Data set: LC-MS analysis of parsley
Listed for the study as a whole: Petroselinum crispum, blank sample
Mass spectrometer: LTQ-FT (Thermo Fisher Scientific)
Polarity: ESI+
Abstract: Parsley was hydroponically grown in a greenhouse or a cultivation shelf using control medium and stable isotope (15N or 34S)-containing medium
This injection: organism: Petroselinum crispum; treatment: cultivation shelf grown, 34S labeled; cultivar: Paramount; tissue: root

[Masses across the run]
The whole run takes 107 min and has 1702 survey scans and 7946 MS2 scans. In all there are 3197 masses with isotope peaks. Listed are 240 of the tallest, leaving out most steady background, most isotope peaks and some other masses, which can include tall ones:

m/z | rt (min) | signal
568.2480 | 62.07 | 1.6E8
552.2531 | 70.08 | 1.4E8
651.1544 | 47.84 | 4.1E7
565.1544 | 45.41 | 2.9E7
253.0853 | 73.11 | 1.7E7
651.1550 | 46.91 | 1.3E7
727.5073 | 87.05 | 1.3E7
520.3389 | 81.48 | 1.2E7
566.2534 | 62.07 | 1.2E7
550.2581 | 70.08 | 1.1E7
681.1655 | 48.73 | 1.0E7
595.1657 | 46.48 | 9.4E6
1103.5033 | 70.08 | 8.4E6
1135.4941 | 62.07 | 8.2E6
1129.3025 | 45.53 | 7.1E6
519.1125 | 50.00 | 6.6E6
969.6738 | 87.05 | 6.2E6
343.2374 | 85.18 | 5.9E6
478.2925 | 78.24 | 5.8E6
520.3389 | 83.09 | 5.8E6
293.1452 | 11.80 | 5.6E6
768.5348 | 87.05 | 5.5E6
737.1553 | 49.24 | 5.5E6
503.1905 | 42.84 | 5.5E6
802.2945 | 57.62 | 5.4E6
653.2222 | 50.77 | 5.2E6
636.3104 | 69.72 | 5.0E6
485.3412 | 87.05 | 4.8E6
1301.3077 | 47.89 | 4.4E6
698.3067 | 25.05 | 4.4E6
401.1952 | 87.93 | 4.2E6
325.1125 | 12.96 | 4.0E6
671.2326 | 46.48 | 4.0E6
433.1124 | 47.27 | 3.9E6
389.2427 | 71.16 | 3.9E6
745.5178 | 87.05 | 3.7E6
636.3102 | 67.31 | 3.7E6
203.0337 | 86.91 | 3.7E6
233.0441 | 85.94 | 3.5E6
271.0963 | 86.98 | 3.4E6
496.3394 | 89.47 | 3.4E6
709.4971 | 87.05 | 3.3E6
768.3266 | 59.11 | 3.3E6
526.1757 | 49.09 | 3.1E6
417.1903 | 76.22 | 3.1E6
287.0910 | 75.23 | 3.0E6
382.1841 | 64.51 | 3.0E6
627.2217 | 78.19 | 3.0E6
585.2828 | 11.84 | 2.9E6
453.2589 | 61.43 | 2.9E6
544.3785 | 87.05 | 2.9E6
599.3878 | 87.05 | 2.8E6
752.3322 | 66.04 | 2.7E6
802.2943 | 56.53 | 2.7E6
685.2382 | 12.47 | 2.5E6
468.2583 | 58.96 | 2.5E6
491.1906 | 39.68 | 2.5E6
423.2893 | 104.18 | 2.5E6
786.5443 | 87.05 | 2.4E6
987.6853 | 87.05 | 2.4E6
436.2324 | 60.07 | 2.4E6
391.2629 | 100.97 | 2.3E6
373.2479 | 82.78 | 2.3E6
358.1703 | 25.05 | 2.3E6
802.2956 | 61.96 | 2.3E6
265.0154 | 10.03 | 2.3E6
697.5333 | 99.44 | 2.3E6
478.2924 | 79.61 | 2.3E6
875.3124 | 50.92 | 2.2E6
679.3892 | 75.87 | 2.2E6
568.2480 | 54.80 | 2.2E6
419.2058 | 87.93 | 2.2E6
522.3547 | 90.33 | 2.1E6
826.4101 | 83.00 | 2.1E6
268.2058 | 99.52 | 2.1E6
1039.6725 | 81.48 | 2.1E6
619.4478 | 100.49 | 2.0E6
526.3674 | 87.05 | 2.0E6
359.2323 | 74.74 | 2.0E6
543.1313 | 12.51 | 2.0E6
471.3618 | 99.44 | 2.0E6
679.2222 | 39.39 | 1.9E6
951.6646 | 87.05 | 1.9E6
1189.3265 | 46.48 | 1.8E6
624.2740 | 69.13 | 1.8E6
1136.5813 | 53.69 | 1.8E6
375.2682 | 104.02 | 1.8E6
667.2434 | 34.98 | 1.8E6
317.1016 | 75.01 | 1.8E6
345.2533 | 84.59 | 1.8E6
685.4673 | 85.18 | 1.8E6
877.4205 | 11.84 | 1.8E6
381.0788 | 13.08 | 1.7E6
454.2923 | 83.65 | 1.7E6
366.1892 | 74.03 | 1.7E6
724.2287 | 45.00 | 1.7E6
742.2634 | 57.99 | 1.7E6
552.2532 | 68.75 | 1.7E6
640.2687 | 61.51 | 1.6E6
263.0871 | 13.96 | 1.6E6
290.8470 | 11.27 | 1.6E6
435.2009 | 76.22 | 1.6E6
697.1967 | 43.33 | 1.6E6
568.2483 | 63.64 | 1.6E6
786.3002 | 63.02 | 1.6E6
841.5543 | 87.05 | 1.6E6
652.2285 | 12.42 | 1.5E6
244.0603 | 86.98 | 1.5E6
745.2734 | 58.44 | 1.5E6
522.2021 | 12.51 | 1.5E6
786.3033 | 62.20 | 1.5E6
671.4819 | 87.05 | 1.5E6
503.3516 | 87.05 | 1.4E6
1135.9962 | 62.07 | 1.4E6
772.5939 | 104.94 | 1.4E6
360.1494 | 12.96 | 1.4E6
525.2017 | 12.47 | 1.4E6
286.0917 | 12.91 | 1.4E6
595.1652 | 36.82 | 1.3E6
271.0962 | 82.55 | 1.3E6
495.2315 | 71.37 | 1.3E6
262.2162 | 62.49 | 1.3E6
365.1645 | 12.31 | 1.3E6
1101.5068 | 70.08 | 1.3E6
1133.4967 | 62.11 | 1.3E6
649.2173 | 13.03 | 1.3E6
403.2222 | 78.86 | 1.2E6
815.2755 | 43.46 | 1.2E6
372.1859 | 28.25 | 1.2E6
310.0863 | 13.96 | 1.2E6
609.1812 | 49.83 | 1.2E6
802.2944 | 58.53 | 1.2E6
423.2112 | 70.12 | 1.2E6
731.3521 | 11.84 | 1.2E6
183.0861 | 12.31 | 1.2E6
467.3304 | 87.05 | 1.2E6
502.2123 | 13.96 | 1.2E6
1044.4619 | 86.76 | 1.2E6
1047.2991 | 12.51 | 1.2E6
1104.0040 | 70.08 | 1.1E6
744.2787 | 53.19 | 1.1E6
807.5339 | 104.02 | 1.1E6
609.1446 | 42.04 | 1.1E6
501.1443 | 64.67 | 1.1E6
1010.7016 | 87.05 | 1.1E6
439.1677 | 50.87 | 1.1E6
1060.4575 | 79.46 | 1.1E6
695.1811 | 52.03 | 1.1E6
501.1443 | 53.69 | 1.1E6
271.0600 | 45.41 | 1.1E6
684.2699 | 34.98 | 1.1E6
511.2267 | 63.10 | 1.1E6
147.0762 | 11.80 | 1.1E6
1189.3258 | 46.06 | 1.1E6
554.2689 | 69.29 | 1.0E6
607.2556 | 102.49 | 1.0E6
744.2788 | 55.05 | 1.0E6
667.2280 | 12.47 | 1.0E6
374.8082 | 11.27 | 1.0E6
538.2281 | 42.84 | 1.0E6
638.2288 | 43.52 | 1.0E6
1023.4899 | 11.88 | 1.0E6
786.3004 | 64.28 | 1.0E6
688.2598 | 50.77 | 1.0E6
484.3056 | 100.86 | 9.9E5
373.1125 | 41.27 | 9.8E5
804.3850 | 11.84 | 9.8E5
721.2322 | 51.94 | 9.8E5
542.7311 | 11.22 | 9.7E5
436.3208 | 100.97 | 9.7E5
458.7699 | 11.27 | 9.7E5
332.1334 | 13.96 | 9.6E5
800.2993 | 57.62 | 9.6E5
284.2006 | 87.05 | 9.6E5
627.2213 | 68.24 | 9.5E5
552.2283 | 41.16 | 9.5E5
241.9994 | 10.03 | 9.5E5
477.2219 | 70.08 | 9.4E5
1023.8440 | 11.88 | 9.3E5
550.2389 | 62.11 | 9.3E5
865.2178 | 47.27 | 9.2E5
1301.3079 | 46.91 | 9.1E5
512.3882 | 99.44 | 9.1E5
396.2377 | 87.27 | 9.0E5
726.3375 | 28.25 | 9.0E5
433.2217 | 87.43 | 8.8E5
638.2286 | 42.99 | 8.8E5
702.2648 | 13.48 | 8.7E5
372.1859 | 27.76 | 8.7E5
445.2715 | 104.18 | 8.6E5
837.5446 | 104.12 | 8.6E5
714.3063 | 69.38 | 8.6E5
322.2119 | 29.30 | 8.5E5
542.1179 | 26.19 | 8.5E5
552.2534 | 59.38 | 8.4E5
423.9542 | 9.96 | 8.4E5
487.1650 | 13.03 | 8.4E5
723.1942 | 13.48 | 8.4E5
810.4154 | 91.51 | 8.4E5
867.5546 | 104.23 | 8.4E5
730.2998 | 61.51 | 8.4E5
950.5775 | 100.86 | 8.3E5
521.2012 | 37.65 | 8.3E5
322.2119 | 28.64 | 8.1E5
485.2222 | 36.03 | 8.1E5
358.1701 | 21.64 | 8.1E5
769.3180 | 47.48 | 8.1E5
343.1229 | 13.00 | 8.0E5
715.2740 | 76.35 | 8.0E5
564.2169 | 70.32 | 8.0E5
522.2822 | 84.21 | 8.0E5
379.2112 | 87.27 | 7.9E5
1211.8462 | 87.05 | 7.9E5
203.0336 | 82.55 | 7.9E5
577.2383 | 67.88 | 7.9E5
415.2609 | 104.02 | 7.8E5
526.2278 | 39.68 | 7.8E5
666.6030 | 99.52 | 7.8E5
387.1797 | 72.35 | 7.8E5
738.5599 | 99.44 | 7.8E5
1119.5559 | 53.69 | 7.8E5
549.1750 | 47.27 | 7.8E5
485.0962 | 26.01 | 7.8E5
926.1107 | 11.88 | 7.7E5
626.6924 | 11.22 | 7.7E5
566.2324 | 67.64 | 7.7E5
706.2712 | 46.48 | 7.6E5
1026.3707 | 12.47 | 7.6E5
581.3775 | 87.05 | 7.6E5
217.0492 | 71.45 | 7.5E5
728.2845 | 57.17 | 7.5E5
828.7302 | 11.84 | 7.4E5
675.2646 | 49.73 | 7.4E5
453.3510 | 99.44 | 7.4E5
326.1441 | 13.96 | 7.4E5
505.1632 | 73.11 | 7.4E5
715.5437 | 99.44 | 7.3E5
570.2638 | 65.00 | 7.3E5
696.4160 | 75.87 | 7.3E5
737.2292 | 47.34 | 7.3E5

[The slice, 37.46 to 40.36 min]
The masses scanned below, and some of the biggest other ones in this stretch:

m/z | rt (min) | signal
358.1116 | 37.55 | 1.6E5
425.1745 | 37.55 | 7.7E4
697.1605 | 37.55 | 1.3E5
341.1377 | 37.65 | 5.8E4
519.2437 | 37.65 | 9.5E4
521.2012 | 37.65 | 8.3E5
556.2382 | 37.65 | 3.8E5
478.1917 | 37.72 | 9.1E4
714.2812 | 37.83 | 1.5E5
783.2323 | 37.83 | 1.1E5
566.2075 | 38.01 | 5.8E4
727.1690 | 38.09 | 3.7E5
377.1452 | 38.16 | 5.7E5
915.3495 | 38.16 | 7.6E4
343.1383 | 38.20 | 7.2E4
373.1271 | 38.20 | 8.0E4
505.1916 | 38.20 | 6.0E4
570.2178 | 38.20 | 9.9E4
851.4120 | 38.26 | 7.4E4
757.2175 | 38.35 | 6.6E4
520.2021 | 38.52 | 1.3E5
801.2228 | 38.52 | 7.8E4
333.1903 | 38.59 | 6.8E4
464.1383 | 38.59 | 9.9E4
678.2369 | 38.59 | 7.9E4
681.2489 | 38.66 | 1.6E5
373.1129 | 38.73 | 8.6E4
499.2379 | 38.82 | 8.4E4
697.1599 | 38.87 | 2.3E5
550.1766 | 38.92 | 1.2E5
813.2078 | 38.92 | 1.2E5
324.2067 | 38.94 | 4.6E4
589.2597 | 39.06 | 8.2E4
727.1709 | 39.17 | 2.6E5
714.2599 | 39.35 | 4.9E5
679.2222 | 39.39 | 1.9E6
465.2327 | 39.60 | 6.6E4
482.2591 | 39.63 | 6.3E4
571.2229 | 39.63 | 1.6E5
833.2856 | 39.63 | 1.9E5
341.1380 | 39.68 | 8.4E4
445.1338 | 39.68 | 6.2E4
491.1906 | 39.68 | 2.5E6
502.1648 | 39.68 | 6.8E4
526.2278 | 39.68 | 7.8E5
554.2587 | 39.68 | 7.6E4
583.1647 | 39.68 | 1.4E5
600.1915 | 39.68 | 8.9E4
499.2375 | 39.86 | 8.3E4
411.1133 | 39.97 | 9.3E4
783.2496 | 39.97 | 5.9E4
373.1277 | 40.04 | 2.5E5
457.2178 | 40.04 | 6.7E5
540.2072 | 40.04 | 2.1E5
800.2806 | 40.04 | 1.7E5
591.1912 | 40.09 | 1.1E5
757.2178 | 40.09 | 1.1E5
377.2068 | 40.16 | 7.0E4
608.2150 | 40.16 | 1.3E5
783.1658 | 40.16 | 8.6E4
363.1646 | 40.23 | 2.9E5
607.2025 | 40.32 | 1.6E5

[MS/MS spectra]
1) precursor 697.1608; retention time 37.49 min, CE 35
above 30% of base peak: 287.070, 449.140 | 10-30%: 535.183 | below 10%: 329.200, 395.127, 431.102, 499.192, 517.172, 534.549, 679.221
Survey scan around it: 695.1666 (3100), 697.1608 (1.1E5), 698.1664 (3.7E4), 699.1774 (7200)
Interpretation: C30H33O19+; most likely C30H32O19 as [M+H]+. No structure assigned. Likely class: Flavonoids. This scan alone may not settle the call.
Fragment ions:
m/z 535.183 C26H31O12+ (C4H2O7 lost)
m/z 517.172 C26H29O11+ (C4H4O8 lost)
m/z 449.140 C29H21O5+
m/z 287.070 C19H11O3+

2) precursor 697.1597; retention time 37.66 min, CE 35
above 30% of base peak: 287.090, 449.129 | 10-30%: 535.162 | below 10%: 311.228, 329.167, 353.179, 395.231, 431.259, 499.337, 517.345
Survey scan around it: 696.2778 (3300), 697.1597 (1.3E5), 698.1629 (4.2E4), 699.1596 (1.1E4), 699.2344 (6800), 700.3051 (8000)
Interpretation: Best ion formula, uncertain: C30H33O19+. This scan alone may not settle the call.

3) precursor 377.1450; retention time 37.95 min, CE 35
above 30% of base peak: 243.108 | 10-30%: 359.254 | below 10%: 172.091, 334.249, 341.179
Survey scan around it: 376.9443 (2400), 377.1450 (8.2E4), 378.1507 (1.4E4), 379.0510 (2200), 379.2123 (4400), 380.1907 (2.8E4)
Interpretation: Tentatively Riboflavin, Cc1cc2nc3c(=O)[nH]c(=O)nc-3n(CC(O)C(O)C(O)CO)c2cc1C (C17H20N4O6, [M+H]+). This scan alone may not settle the call.
Possible structures for C17H20N4O6 [M+H]+ (probability):
Riboflavin, Cc1cc2nc3c(=O)[nH]c(=O)nc-3n(CC(O)C(O)C(O)CO)c2cc1C, p=0.60
not listed, p=0.40
Fragment ions:
m/z 243.108 C9H15N4O4+ (C8H6O2 lost)

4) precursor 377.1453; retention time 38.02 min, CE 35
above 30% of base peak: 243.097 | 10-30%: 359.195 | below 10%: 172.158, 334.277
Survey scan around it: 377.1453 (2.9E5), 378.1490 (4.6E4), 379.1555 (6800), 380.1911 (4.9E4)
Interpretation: Best ion formula, uncertain: C17H21N4O6+. This scan alone may not settle the call.
Possible structures for C17H20N4O6 [M+H]+ (probability):
Riboflavin, Cc1cc2nc3c(=O)[nH]c(=O)nc-3n(CC(O)C(O)C(O)CO)c2cc1C, p=0.21
not listed, p=0.79
Fragment ions:
m/z 243.097 C10H15N2O5+ (C7H6N2O lost)

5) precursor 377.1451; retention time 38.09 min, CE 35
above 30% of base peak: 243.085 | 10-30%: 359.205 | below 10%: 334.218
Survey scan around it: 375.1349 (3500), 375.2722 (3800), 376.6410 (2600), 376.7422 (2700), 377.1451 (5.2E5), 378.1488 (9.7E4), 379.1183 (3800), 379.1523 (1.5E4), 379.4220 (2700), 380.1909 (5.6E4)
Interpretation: Likely Riboflavin, Cc1cc2nc3c(=O)[nH]c(=O)nc-3n(CC(O)C(O)C(O)CO)c2cc1C (C17H20N4O6, [M+H]+).
Possible structures for C17H20N4O6 [M+H]+ (probability):
Riboflavin, Cc1cc2nc3c(=O)[nH]c(=O)nc-3n(CC(O)C(O)C(O)CO)c2cc1C, p=0.73
not listed, p=0.27
Fragment ions:
m/z 243.085 C9H13N3O5+•

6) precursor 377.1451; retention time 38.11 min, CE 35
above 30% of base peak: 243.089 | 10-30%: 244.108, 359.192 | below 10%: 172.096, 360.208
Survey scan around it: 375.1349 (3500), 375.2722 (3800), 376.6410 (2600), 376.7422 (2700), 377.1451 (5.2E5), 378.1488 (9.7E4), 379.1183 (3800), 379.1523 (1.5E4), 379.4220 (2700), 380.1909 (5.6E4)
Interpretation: Tentatively Riboflavin, Cc1cc2nc3c(=O)[nH]c(=O)nc-3n(CC(O)C(O)C(O)CO)c2cc1C (C17H20N4O6, [M+H]+). Likely class: Pteridines and derivatives.
Possible structures for C17H20N4O6 [M+H]+ (probability):
Riboflavin, Cc1cc2nc3c(=O)[nH]c(=O)nc-3n(CC(O)C(O)C(O)CO)c2cc1C, p=0.61
not listed, p=0.39
Fragment ions:
m/z 244.108 C13H14N3O2+ (C4H7NO4 lost)

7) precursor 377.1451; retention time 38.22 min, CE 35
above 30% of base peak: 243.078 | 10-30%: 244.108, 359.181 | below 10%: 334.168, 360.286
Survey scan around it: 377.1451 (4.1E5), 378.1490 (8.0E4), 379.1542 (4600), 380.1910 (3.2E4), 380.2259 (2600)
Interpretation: Best ion formula, uncertain: C17H21N4O6+. This scan alone may not settle the call.
Possible structures for C17H20N4O6 [M+H]+ (probability):
Riboflavin, Cc1cc2nc3c(=O)[nH]c(=O)nc-3n(CC(O)C(O)C(O)CO)c2cc1C, p=0.21
not listed, p=0.79
Fragment ions:
m/z 244.108 C13H14N3O2+ (C4H7NO4 lost)
m/z 243.078 C16H9N3+•

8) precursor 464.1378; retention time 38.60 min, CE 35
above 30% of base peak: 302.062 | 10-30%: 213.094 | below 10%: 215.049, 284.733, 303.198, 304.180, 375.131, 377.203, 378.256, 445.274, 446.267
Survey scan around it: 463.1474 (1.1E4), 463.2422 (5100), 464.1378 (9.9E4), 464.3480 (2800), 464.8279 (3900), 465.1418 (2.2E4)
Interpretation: Tentative formulas, best first: C22H26NO8S+, score 0.24.

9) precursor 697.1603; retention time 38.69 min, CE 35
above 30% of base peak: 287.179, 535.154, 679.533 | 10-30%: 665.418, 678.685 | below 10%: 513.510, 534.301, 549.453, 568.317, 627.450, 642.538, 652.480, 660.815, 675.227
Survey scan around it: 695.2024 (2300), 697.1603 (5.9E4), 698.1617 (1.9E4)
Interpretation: Best ion formula, uncertain: C30H33O19+. This scan alone may not settle the call.

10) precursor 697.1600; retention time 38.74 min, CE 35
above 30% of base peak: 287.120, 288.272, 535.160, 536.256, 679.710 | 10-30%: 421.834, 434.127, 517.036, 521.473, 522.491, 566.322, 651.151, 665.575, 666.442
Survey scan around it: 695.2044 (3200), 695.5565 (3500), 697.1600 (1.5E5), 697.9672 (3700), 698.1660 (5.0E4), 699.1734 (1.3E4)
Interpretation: Best ion formula, uncertain: C30H33O19+. This scan alone may not settle the call. Much of the strong signal is not assigned to this ion.

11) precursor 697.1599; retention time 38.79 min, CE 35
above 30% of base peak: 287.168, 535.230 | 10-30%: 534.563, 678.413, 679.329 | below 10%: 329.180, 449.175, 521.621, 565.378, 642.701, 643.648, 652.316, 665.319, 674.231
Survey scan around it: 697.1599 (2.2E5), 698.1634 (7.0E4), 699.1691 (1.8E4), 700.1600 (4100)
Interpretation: Best ion formula, uncertain: C30H33O19+. This scan alone may not settle the call. Much of the strong signal is not assigned to this ion.

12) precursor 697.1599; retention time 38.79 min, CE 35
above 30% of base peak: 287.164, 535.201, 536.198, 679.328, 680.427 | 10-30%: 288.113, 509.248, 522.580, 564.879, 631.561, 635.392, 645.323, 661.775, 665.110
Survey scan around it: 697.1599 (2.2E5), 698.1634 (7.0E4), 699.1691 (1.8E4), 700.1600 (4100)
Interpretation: Best ion formula, uncertain: C30H33O19+. This scan alone may not settle the call. Much of the strong signal is not assigned to this ion.

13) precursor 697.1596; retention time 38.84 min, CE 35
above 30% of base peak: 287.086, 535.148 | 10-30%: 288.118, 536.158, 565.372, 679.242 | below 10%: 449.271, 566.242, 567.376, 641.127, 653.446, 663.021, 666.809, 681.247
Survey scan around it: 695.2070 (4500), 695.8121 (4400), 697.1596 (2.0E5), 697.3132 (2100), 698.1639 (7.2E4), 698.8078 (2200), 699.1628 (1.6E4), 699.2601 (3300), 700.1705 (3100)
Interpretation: Best ion formula, uncertain: C30H33O19+. This scan alone may not settle the call.

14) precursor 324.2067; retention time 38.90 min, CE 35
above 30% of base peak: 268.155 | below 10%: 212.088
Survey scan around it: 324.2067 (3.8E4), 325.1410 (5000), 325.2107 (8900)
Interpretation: Composition C20H26N3O+; not identified further. This scan alone may not settle the call.

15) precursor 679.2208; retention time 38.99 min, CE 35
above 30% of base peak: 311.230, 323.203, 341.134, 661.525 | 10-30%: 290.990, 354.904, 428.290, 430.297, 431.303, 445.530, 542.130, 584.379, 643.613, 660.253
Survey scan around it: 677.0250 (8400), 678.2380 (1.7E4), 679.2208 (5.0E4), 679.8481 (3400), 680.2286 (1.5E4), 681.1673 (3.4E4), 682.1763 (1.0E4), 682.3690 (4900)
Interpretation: Best ion formula, uncertain: C30H40NaO16+. This scan alone may not settle the call. Much of the strong signal is not assigned to this ion.

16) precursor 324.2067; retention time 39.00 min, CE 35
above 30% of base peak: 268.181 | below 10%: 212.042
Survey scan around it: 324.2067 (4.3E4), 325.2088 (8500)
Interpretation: Composition C20H26N3O+; not identified further.
Fragment ions:
m/z 268.181 C17H22N3+ (C3H4O lost)

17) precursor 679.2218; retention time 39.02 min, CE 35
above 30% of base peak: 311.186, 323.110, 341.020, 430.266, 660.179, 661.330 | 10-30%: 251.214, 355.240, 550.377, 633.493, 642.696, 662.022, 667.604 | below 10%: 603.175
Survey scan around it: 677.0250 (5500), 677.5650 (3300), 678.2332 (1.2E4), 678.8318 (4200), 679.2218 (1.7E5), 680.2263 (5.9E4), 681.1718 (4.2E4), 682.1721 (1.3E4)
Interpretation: Best ion formula, uncertain: C30H40NaO16+. This scan alone may not settle the call.
Fragment ions:
m/z 323.110 C14H20NaO7+
m/z 311.186 C17H27O5+

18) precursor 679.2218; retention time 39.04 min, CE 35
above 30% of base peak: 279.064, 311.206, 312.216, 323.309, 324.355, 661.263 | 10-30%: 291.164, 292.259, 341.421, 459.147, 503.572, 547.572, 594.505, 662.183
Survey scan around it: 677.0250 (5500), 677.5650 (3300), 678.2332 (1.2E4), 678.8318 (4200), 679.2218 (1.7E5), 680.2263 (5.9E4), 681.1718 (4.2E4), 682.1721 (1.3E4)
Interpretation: Best ion formula, uncertain: C30H40NaO16+. This scan alone may not settle the call. Much of the strong signal is not assigned to this ion.

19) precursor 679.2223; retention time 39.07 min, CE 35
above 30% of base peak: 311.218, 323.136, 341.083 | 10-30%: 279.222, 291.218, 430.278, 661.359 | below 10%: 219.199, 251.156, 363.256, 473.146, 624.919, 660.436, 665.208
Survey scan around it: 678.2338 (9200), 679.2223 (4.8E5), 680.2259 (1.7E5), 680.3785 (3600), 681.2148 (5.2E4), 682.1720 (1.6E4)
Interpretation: Best ion formula, uncertain: C30H40NaO16+. This scan alone may not settle the call.

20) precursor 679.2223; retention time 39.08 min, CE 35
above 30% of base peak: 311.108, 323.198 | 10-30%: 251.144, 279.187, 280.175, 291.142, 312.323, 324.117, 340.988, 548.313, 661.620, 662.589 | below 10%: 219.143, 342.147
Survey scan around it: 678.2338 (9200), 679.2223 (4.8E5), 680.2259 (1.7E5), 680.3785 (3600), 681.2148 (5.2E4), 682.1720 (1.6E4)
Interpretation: Best ion formula, uncertain: C30H40NaO16+. This scan alone may not settle the call.
Fragment ions:
m/z 324.117 C14H21NaO7+•
m/z 323.198 C20H28NaO2+
m/z 311.108 C22H15O2+
m/z 291.142 C11H24NaO7+
m/z 251.144 C18H19O+

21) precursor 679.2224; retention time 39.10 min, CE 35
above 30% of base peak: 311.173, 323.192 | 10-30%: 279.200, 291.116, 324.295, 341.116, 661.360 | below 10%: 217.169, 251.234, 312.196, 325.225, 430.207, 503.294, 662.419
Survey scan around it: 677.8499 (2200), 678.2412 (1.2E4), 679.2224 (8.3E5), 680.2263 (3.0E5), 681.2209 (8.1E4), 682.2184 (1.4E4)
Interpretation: Best ion formula, uncertain: C30H40NaO16+. This scan alone may not settle the call.

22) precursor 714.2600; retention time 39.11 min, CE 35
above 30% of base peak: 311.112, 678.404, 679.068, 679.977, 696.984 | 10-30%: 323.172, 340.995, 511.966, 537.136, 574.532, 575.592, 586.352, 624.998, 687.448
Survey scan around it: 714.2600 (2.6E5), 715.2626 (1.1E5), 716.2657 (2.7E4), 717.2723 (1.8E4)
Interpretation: Best ion formula, uncertain: C32H44NO17+. Much of the strong signal is not assigned to this ion.

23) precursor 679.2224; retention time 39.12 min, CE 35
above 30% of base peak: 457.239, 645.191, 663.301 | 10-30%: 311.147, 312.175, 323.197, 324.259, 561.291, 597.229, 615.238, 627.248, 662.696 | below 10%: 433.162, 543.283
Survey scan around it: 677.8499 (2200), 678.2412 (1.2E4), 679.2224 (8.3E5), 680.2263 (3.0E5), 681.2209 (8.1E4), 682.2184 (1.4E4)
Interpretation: Best ion formula, uncertain: C30H40NaO16+. This scan alone may not settle the call. Much of the strong signal is not assigned to this ion.

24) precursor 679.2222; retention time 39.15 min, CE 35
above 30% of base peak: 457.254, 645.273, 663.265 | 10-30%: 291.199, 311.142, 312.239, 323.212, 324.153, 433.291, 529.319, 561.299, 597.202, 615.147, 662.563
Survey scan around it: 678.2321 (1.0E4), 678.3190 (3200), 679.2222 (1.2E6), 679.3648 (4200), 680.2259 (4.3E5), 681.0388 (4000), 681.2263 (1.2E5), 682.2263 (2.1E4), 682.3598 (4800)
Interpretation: Best ion formula, uncertain: C30H40NaO16+. This scan alone may not settle the call. Much of the strong signal is not assigned to this ion.

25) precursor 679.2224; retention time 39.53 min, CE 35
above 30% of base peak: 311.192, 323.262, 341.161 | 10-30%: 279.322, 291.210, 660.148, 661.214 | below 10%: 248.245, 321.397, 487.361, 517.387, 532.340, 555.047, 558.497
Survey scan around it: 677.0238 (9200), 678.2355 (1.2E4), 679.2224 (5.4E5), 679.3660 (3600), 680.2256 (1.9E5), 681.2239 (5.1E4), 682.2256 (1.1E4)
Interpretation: Best ion formula, uncertain: C30H40NaO16+. This scan alone may not settle the call. Much of the strong signal is not assigned to this ion.

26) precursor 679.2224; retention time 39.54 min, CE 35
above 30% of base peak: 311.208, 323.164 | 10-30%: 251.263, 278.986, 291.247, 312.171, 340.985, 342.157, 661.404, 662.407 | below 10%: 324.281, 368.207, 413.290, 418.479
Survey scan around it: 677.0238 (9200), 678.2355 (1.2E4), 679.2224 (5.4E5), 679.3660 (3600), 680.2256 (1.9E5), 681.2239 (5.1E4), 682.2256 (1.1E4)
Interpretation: Best ion formula, uncertain: C30H40NaO16+. This scan alone may not settle the call.
Fragment ions:
m/z 323.164 C21H23O3+
m/z 312.171 C20H24O3+•
m/z 311.208 C14H31O7+

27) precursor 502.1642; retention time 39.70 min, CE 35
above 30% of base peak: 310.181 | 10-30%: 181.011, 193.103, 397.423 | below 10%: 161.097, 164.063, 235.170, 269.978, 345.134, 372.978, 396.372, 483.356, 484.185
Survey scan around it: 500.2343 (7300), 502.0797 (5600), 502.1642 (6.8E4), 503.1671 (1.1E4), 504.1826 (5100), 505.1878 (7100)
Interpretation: Tentative formulas, best first: C27H27F3NO3S+, score 0.21.

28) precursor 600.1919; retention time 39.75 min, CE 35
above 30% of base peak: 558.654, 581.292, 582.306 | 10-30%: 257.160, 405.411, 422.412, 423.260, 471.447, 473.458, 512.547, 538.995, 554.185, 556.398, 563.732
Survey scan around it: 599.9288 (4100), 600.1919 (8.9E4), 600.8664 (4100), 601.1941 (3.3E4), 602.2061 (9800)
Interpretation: Best ion formula, uncertain: C26H34NO15+. Much of the strong signal is not assigned to this ion.

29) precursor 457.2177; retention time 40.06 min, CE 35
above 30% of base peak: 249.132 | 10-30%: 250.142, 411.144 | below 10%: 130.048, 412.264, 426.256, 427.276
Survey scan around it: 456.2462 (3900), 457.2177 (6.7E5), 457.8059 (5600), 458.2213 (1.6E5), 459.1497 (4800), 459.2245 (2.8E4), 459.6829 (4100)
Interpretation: Tentative formulas, best first: C21H33N2O9+, score 0.31.

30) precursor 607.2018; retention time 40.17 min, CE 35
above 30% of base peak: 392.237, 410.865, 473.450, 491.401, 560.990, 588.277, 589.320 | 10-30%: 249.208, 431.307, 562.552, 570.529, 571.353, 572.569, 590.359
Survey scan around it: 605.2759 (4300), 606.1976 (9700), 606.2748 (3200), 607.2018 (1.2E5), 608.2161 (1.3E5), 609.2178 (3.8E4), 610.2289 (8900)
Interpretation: Best ion formula, uncertain: C29H35O14+. Much of the strong signal is not assigned to this ion.

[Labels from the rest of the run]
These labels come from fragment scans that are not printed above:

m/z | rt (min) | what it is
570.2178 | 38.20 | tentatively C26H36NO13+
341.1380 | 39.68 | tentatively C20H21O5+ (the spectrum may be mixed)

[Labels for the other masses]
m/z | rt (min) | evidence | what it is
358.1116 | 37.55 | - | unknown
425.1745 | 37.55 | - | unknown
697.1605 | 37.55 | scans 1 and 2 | probably C30H32O19 [M+H]+
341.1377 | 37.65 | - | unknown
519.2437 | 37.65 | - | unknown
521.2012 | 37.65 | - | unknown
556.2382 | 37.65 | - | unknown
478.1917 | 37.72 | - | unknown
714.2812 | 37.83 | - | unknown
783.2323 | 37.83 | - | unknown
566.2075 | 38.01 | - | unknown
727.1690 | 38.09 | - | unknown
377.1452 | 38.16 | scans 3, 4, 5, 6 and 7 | likely Riboflavin, C17H20N4O6 [M+H]+
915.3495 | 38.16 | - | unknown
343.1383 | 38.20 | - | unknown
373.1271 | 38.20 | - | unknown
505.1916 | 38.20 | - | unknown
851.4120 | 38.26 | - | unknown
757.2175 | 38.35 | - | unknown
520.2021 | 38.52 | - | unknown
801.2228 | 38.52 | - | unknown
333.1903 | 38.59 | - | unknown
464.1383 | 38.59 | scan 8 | unknown
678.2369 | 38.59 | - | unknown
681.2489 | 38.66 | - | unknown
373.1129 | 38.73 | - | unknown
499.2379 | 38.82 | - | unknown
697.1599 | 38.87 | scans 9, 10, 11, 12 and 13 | tentatively C30H33O19+
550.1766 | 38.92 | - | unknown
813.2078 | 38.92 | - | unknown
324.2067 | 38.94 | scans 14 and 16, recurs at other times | probably C20H26N3O+ (perhaps background, or a peak's tail)
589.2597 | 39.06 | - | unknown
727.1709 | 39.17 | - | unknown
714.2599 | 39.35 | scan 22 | tentatively C32H44NO17+ (the spectrum may be mixed)
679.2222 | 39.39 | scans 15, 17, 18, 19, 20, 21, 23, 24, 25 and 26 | tentatively C30H40NaO16+ (the spectrum may be mixed)
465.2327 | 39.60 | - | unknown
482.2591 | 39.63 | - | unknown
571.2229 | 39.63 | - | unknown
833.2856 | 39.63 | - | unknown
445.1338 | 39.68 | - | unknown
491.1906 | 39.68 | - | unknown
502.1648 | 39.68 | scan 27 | unknown
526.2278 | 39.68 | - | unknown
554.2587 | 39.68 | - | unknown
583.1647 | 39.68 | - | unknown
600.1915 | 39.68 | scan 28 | tentatively C26H34NO15+ (the spectrum may be mixed)
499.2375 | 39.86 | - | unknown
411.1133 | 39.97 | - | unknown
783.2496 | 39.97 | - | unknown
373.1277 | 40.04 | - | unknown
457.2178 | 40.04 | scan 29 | unknown
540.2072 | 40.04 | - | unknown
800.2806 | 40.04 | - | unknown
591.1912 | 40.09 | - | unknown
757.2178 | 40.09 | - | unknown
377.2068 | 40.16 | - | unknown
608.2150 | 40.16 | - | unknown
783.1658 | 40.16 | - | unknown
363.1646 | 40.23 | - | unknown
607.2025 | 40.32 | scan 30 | tentatively C29H35O14+ (the spectrum may be mixed)